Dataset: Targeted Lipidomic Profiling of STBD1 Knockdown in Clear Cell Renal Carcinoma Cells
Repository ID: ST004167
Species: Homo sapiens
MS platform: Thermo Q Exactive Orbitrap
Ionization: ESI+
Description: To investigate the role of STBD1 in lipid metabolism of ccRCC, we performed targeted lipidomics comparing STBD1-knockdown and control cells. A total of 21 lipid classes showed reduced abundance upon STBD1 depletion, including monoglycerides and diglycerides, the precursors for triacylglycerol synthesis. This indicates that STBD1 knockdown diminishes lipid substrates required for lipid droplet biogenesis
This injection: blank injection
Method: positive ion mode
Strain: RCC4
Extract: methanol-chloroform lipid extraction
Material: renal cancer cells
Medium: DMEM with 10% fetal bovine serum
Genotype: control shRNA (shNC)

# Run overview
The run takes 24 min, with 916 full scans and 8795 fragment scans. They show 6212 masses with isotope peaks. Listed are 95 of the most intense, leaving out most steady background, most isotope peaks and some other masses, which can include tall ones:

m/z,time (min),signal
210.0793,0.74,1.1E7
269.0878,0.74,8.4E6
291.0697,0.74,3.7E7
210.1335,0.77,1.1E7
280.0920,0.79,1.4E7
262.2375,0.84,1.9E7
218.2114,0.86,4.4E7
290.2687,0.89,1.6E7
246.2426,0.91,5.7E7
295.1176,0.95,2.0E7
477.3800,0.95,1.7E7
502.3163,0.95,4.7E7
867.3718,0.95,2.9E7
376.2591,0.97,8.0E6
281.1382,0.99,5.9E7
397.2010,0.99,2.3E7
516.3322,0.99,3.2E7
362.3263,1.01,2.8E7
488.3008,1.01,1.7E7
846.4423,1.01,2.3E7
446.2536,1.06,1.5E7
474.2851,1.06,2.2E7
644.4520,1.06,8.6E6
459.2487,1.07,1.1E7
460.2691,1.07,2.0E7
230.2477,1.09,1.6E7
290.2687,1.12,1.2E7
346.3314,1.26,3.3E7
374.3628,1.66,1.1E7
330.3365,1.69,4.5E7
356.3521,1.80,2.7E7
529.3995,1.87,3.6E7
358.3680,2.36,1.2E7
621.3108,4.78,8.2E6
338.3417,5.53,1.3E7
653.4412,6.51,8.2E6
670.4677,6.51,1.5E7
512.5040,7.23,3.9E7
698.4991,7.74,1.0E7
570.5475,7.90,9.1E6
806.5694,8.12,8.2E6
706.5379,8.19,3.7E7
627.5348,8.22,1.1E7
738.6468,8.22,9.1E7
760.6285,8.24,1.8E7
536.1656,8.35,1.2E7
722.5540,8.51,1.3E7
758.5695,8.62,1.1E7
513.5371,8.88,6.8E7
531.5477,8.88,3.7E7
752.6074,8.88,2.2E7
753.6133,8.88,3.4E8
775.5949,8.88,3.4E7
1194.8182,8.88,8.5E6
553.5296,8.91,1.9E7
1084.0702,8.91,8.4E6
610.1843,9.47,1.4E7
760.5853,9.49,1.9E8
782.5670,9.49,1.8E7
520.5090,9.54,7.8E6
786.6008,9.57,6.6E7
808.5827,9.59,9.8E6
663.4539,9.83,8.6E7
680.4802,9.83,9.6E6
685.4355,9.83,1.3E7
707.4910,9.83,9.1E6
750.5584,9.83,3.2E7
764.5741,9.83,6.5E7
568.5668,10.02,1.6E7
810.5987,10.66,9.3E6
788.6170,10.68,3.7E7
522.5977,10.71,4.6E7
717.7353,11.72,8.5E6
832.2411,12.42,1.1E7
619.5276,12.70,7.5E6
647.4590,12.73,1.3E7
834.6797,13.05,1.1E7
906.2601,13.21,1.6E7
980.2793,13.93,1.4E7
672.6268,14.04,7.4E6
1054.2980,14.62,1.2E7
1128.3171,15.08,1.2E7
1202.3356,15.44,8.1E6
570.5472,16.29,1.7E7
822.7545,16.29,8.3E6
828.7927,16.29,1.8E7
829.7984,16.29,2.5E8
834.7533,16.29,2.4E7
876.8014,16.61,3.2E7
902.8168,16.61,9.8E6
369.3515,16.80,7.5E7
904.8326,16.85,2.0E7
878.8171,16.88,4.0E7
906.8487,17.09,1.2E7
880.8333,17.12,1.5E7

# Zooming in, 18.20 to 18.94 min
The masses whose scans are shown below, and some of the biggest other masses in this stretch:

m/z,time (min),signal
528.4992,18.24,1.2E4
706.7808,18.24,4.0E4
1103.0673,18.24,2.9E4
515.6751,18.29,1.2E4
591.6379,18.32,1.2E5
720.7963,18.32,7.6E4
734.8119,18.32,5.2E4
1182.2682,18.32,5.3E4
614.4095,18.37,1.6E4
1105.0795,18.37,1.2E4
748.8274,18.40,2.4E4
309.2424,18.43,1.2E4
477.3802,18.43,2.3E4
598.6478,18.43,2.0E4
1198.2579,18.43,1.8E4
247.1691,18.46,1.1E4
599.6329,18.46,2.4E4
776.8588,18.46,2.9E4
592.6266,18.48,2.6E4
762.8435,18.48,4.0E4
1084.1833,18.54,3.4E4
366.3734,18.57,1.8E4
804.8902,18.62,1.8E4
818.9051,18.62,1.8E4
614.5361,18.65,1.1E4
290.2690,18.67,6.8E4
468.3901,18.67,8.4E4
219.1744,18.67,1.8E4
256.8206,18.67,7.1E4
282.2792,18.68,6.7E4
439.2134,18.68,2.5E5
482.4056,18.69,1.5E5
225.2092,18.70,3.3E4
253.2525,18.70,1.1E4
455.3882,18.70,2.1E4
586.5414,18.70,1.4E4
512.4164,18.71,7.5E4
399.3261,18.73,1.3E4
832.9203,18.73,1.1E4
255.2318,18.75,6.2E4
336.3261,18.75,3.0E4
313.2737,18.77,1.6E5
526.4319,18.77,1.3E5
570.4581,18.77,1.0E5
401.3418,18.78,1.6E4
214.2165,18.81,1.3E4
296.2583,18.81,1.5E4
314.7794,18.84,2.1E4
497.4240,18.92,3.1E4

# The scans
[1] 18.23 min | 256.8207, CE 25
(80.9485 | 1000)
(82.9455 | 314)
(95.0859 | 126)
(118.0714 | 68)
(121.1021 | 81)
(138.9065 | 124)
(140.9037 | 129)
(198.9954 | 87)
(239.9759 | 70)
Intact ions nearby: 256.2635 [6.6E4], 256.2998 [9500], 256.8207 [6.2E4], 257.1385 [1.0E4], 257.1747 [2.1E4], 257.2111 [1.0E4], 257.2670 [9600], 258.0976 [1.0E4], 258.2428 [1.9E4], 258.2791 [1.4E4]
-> Likely inorganic or metal-containing ion. (p = 0.80)

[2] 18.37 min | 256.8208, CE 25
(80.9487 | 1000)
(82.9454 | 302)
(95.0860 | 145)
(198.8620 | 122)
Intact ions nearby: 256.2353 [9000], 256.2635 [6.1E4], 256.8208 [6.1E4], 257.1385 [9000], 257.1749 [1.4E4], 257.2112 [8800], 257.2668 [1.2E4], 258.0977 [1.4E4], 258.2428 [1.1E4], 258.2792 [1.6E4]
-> Likely inorganic or metal-containing ion. This scan alone may not settle the call. (p = 0.78)

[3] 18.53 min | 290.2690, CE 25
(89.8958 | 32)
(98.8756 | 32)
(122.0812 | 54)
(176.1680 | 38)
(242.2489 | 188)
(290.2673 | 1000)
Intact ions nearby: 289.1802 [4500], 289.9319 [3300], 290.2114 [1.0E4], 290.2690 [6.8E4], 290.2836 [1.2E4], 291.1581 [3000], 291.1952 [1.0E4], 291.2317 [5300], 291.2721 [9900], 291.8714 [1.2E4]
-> Tentative formulas, best first: C16H36NO3+, score 0.68. Under C16H36NO3+: fragment formulas: 242.2489 C15H32NO+, 122.0812 C4H12NO3+.

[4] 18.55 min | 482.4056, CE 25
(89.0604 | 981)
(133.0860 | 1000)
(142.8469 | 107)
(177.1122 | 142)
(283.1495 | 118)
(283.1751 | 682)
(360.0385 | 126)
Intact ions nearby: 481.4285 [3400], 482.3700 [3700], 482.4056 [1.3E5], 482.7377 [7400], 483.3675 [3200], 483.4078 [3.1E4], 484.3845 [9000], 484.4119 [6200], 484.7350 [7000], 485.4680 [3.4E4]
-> Likely formula C25H52O7 ([M+NH4]+, ion C25H56NO7+). (p = 0.92). Likely class: Organooxygen compounds.
Chance of each structure for C25H52O7 [M+NH4]+: CCCCCCCCCCCCCOCCOCCOCCOCCOCCOCCO 28%; CCCCCCCCCCCC(C)OCCOCCOCCOCCOCCOCCO (in silico) 6%; other 66%

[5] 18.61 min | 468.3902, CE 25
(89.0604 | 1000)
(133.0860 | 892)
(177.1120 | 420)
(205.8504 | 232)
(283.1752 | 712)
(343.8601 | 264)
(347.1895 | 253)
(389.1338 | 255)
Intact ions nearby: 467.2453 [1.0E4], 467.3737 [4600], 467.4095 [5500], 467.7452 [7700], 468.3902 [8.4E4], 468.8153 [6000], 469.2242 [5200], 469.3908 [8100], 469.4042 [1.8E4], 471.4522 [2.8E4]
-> Likely formula C24H50O7 ([M+NH4]+, ion C24H54NO7+). (p = 0.75). Likely class: Organooxygen compounds.
Chance of each structure for C24H50O7 [M+NH4]+: Hexaethylene glycol monododecyl ether, CCCCCCCCCCCCOCCOCCOCCOCCOCCOCCO 14%; CCCCCCCCCCC(C)OCCOCCOCCOCCOCCOCCO (in silico) 10%; CC(C)CC(C)CC(CC(C)C)OCCOCCOCCOCCOCCOCCO 5%; other 71%

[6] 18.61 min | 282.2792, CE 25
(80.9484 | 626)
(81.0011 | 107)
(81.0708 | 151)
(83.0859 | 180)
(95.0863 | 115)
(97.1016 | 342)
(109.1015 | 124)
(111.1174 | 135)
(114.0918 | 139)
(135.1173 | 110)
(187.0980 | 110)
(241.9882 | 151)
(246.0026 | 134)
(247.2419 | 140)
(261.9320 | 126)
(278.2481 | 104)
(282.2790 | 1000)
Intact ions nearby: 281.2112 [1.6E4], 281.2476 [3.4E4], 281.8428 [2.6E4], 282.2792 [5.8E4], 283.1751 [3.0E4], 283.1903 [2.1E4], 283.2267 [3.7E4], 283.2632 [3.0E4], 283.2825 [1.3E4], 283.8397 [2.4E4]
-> The ion is C18H36NO+.

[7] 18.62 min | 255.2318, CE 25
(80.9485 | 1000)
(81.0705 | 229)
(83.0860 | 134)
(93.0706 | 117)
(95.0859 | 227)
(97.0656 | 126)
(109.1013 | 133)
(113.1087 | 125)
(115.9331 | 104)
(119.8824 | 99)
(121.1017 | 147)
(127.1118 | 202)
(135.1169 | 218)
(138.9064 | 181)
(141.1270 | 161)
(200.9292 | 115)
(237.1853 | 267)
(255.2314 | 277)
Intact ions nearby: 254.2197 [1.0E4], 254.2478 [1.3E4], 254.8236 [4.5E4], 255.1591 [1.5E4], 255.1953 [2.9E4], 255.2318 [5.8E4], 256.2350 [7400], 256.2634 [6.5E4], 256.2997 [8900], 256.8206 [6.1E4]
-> The ion is C16H31O2+. The spectrum may be mixed.

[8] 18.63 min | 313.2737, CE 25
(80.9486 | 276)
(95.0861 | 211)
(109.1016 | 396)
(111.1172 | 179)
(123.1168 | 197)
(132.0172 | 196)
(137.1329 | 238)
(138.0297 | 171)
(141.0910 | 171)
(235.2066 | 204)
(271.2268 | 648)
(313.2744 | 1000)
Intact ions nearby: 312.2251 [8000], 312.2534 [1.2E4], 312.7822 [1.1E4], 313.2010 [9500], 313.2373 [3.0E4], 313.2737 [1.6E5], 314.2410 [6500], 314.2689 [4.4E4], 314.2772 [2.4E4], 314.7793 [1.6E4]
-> Best ion formula, uncertain: C19H37O3+. (p = 0.77).
Assigned peaks: 95.0861 C7H11+; 109.1016 C8H13+; 111.1172 C8H15+; 123.1168 C9H15+; 137.1329 C10H17+; 141.0910 C8H13O2+; 235.2066 C16H27O+; 313.2744 precursor
Chance of each structure for C19H36O3 [M+H]+: Glycidyl Palmitate, CCCCCCCCCCCCCCCC(=O)OCC1CO1 9%; Methyl 3-oxooctadecanoate, CCCCCCCCCCCCCCCC(=O)CC(=O)OC 4%; propyl 3-oxohexadecanoate, CCCCCCCCCCCCCC(=O)CC(=O)OCCC 3%; Methyl 11-[(2S,3R)-3-pentyloxiran-2-yl]undecanoate, CCCCCC1OC1CCCCCCCCCCC(=O)OC 3%; other 81%

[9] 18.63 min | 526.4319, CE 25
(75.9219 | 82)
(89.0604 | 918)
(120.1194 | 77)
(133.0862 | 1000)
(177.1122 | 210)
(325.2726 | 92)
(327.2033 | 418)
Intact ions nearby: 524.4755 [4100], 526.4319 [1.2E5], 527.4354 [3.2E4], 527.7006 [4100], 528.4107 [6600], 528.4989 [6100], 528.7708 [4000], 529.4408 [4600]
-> Likely formula C27H56O8 ([M+NH4]+, ion C27H60NO8+). (p = 0.98). Likely class: Organooxygen compounds.
Assigned peaks: 327.2033 C14H31O8+
Chance of each structure for C27H56O8 [M+NH4]+: CCCCCCCCCCCCCOCCOCCOCCOCCOCCOCCOCCO 19%; CCCCCCCCCCCC(C)OCCOCCOCCOCCOCCOCCOCCO (in silico) 10%; other 71%

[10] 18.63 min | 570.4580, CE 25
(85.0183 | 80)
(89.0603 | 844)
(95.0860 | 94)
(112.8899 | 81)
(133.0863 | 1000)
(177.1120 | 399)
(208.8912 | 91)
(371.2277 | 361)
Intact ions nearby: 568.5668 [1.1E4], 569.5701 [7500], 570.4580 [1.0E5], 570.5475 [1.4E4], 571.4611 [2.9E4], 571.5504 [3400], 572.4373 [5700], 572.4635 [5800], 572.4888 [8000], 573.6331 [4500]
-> Likely formula C29H60O9 ([M+NH4]+, ion C29H64NO9+). (p = 0.94). Likely class: Organooxygen compounds.
Assigned peaks: 89.0603 C4H9O2+; 95.0860 C7H11+; 133.0863 C6H13O3+
Chance of each structure for C29H60O9 [M+NH4]+: CCCCCCCCCCCC(C)OCCOCCOCCOCCOCCOCCOCCOCCO 26%; CCCCCCCCCCCCCOCCOCCOCCOCCOCCOCCOCCOCCO 14%; CCCCCCCCCCC(CC)OCCOCCOCCOCCOCCOCCOCCOCCO (in silico) 4%; CCCCCCC(CCCCCC)OCCOCCOCCOCCOCCOCCOCCOCCO (in silico) 3%; other 53%

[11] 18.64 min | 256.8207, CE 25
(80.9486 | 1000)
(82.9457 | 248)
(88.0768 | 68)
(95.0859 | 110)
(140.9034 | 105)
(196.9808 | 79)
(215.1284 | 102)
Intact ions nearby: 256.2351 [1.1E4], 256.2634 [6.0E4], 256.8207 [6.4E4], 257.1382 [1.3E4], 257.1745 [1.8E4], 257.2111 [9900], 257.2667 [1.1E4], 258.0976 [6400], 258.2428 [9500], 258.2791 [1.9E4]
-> Likely inorganic or metal-containing ion. (p = 0.80)

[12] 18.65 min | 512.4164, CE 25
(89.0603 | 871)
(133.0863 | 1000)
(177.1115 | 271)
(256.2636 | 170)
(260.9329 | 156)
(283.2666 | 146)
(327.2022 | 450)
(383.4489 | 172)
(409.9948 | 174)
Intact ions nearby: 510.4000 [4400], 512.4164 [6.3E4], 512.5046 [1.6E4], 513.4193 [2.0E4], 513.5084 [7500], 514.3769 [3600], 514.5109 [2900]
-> Likely formula C26H54O8 ([M+NH4]+, ion C26H58NO8+). (p = 0.93). Likely class: Organooxygen compounds.
Assigned peaks: 89.0603 C4H9O2+; 133.0863 C6H13O3+; 327.2022 C14H31O8+

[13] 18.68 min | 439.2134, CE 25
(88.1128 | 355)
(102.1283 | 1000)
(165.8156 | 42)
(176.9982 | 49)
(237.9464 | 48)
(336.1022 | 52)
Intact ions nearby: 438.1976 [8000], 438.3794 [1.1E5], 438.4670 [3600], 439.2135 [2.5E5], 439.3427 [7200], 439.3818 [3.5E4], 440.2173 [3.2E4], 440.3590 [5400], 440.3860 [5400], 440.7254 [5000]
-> By mass alone: 102.1283 C6H16N+, 88.1128 C5H14N+.

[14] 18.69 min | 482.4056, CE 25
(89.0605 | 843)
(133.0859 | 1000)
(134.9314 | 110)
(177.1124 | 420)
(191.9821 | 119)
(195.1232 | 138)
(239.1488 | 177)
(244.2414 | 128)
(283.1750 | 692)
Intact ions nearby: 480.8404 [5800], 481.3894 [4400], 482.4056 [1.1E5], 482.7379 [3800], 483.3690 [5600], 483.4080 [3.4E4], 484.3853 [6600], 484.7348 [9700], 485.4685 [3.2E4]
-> Likely formula C25H52O7 ([M+NH4]+, ion C25H56NO7+). (p = 0.91). Likely class: Organooxygen compounds.
Assigned peaks: 195.1232 C8H19O5+
Chance of each structure for C25H52O7 [M+NH4]+: CCCCCCCCCCCCCOCCOCCOCCOCCOCCOCCO 28%; CCCCCCCCCCCC(C)OCCOCCOCCOCCOCCOCCO (in silico) 6%; other 66%

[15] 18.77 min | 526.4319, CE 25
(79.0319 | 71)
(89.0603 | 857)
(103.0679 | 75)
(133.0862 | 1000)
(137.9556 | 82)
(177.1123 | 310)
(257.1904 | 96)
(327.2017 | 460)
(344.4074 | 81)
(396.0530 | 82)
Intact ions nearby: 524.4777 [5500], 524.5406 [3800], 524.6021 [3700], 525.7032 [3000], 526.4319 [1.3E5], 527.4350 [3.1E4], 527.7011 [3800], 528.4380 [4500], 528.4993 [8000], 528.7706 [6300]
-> Likely formula C27H56O8 ([M+NH4]+, ion C27H60NO8+). (p = 0.97). Likely class: Organooxygen compounds.
Assigned peaks: 257.1904 C18H25O+
Chance of each structure for C27H56O8 [M+NH4]+: CCCCCCCCCCCCCOCCOCCOCCOCCOCCOCCOCCO 19%; CCCCCCCCCCCC(C)OCCOCCOCCOCCOCCOCCOCCO (in silico) 10%; other 71%

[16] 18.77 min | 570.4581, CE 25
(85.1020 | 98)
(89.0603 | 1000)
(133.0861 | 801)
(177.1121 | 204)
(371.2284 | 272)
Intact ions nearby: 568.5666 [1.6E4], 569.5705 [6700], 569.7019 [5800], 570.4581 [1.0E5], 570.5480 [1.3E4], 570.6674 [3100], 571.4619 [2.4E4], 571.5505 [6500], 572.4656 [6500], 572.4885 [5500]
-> Likely formula C29H60O9 ([M+NH4]+, ion C29H64NO9+). (p = 0.95). Likely class: Organooxygen compounds.
Assigned peaks: 85.1020 C6H13+; 89.0603 C4H9O2+; 133.0861 C6H13O3+; 177.1121 C8H17O4+; 371.2284 C16H35O9+
Chance of each structure for C29H60O9 [M+NH4]+: CCCCCCCCCCCC(C)OCCOCCOCCOCCOCCOCCOCCOCCO 26%; CCCCCCCCCCCCCOCCOCCOCCOCCOCCOCCOCCOCCO 14%; CCCCCCCCCCC(CC)OCCOCCOCCOCCOCCOCCOCCOCCO (in silico) 4%; CCCCCCC(CCCCCC)OCCOCCOCCOCCOCCOCCOCCOCCO (in silico) 3%; other 53%

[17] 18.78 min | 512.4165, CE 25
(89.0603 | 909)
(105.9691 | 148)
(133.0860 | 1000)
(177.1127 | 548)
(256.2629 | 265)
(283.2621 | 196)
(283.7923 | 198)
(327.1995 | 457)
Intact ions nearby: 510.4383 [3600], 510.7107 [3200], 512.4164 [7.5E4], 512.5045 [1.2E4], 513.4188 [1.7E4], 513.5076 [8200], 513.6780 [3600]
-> Likely formula C26H54O8 ([M+NH4]+, ion C26H58NO8+). (p = 0.93). Likely class: Organooxygen compounds.
Assigned peaks: 89.0603 C4H9O2+; 133.0860 C6H13O3+; 177.1127 C8H17O4+

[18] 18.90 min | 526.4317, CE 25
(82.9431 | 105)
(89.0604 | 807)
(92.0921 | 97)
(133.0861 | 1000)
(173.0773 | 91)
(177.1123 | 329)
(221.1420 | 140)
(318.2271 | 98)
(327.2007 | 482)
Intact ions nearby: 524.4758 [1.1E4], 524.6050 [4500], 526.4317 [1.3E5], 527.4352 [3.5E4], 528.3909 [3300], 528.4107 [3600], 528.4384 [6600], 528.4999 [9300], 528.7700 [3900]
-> Likely formula C27H56O8 ([M+NH4]+, ion C27H60NO8+). (p = 0.97). Likely class: Organooxygen compounds.
Assigned peaks: 221.1420 C13H19NO2+•
Chance of each structure for C27H56O8 [M+NH4]+: CCCCCCCCCCCCCOCCOCCOCCOCCOCCOCCOCCO 19%; CCCCCCCCCCCC(C)OCCOCCOCCOCCOCCOCCOCCO (in silico) 10%; other 71%

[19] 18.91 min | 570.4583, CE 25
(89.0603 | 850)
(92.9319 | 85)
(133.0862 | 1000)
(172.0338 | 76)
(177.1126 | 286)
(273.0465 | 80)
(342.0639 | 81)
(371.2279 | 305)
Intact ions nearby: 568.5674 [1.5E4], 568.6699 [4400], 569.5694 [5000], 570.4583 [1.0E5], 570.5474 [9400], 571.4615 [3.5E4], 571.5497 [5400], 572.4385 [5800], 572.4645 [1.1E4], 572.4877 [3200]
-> Likely formula C29H60O9 ([M+NH4]+, ion C29H64NO9+). (p = 0.94). Likely class: Organooxygen compounds.
Assigned peaks: 89.0603 C4H9O2+; 133.0862 C6H13O3+; 177.1126 C8H17O4+
Chance of each structure for C29H60O9 [M+NH4]+: CCCCCCCCCCCC(C)OCCOCCOCCOCCOCCOCCOCCOCCO 26%; CCCCCCCCCCCCCOCCOCCOCCOCCOCCOCCOCCOCCO 14%; CCCCCCCCCCC(CC)OCCOCCOCCOCCOCCOCCOCCOCCO (in silico) 4%; CCCCCCC(CCCCCC)OCCOCCOCCOCCOCCOCCOCCOCCO (in silico) 3%; other 53%

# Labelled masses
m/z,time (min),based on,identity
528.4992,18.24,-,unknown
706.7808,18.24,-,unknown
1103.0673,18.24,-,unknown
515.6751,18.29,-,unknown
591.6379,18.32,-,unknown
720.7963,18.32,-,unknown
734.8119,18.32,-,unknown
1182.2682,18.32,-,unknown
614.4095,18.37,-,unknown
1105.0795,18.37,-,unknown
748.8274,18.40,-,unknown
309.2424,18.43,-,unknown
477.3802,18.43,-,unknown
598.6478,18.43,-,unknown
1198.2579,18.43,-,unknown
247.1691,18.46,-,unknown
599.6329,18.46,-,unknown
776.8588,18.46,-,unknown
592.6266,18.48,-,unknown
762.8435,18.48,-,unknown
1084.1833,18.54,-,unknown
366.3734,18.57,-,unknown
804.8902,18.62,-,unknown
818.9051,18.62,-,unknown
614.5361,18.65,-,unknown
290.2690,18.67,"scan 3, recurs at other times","unknown (perhaps background, or a peak's tail)"
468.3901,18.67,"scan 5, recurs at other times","probably C24H50O7 [M+NH4]+ (perhaps background, or a peak's tail)"
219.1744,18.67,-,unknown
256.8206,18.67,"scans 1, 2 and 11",probably an inorganic or metal-containing ion
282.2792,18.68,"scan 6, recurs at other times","probably C18H36NO+ (perhaps background, or a peak's tail)"
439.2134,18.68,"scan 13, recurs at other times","unknown (perhaps background, or a peak's tail)"
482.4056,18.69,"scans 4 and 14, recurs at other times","probably C25H52O7 [M+NH4]+ (perhaps background, or a peak's tail)"
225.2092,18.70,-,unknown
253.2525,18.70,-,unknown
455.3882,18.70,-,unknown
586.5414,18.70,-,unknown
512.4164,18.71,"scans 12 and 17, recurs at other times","probably C26H54O8 [M+NH4]+ (perhaps background, or a peak's tail)"
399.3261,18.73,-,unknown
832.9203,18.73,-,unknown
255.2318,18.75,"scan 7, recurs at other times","probably C16H31O2+ (the spectrum may be mixed) (perhaps background, or a peak's tail)"
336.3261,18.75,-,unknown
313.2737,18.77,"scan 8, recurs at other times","tentatively C19H37O3+ (perhaps background, or a peak's tail)"
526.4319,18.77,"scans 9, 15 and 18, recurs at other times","probably C27H56O8 [M+NH4]+ (perhaps background, or a peak's tail)"
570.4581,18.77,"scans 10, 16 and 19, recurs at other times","probably C29H60O9 [M+NH4]+ (perhaps background, or a peak's tail)"
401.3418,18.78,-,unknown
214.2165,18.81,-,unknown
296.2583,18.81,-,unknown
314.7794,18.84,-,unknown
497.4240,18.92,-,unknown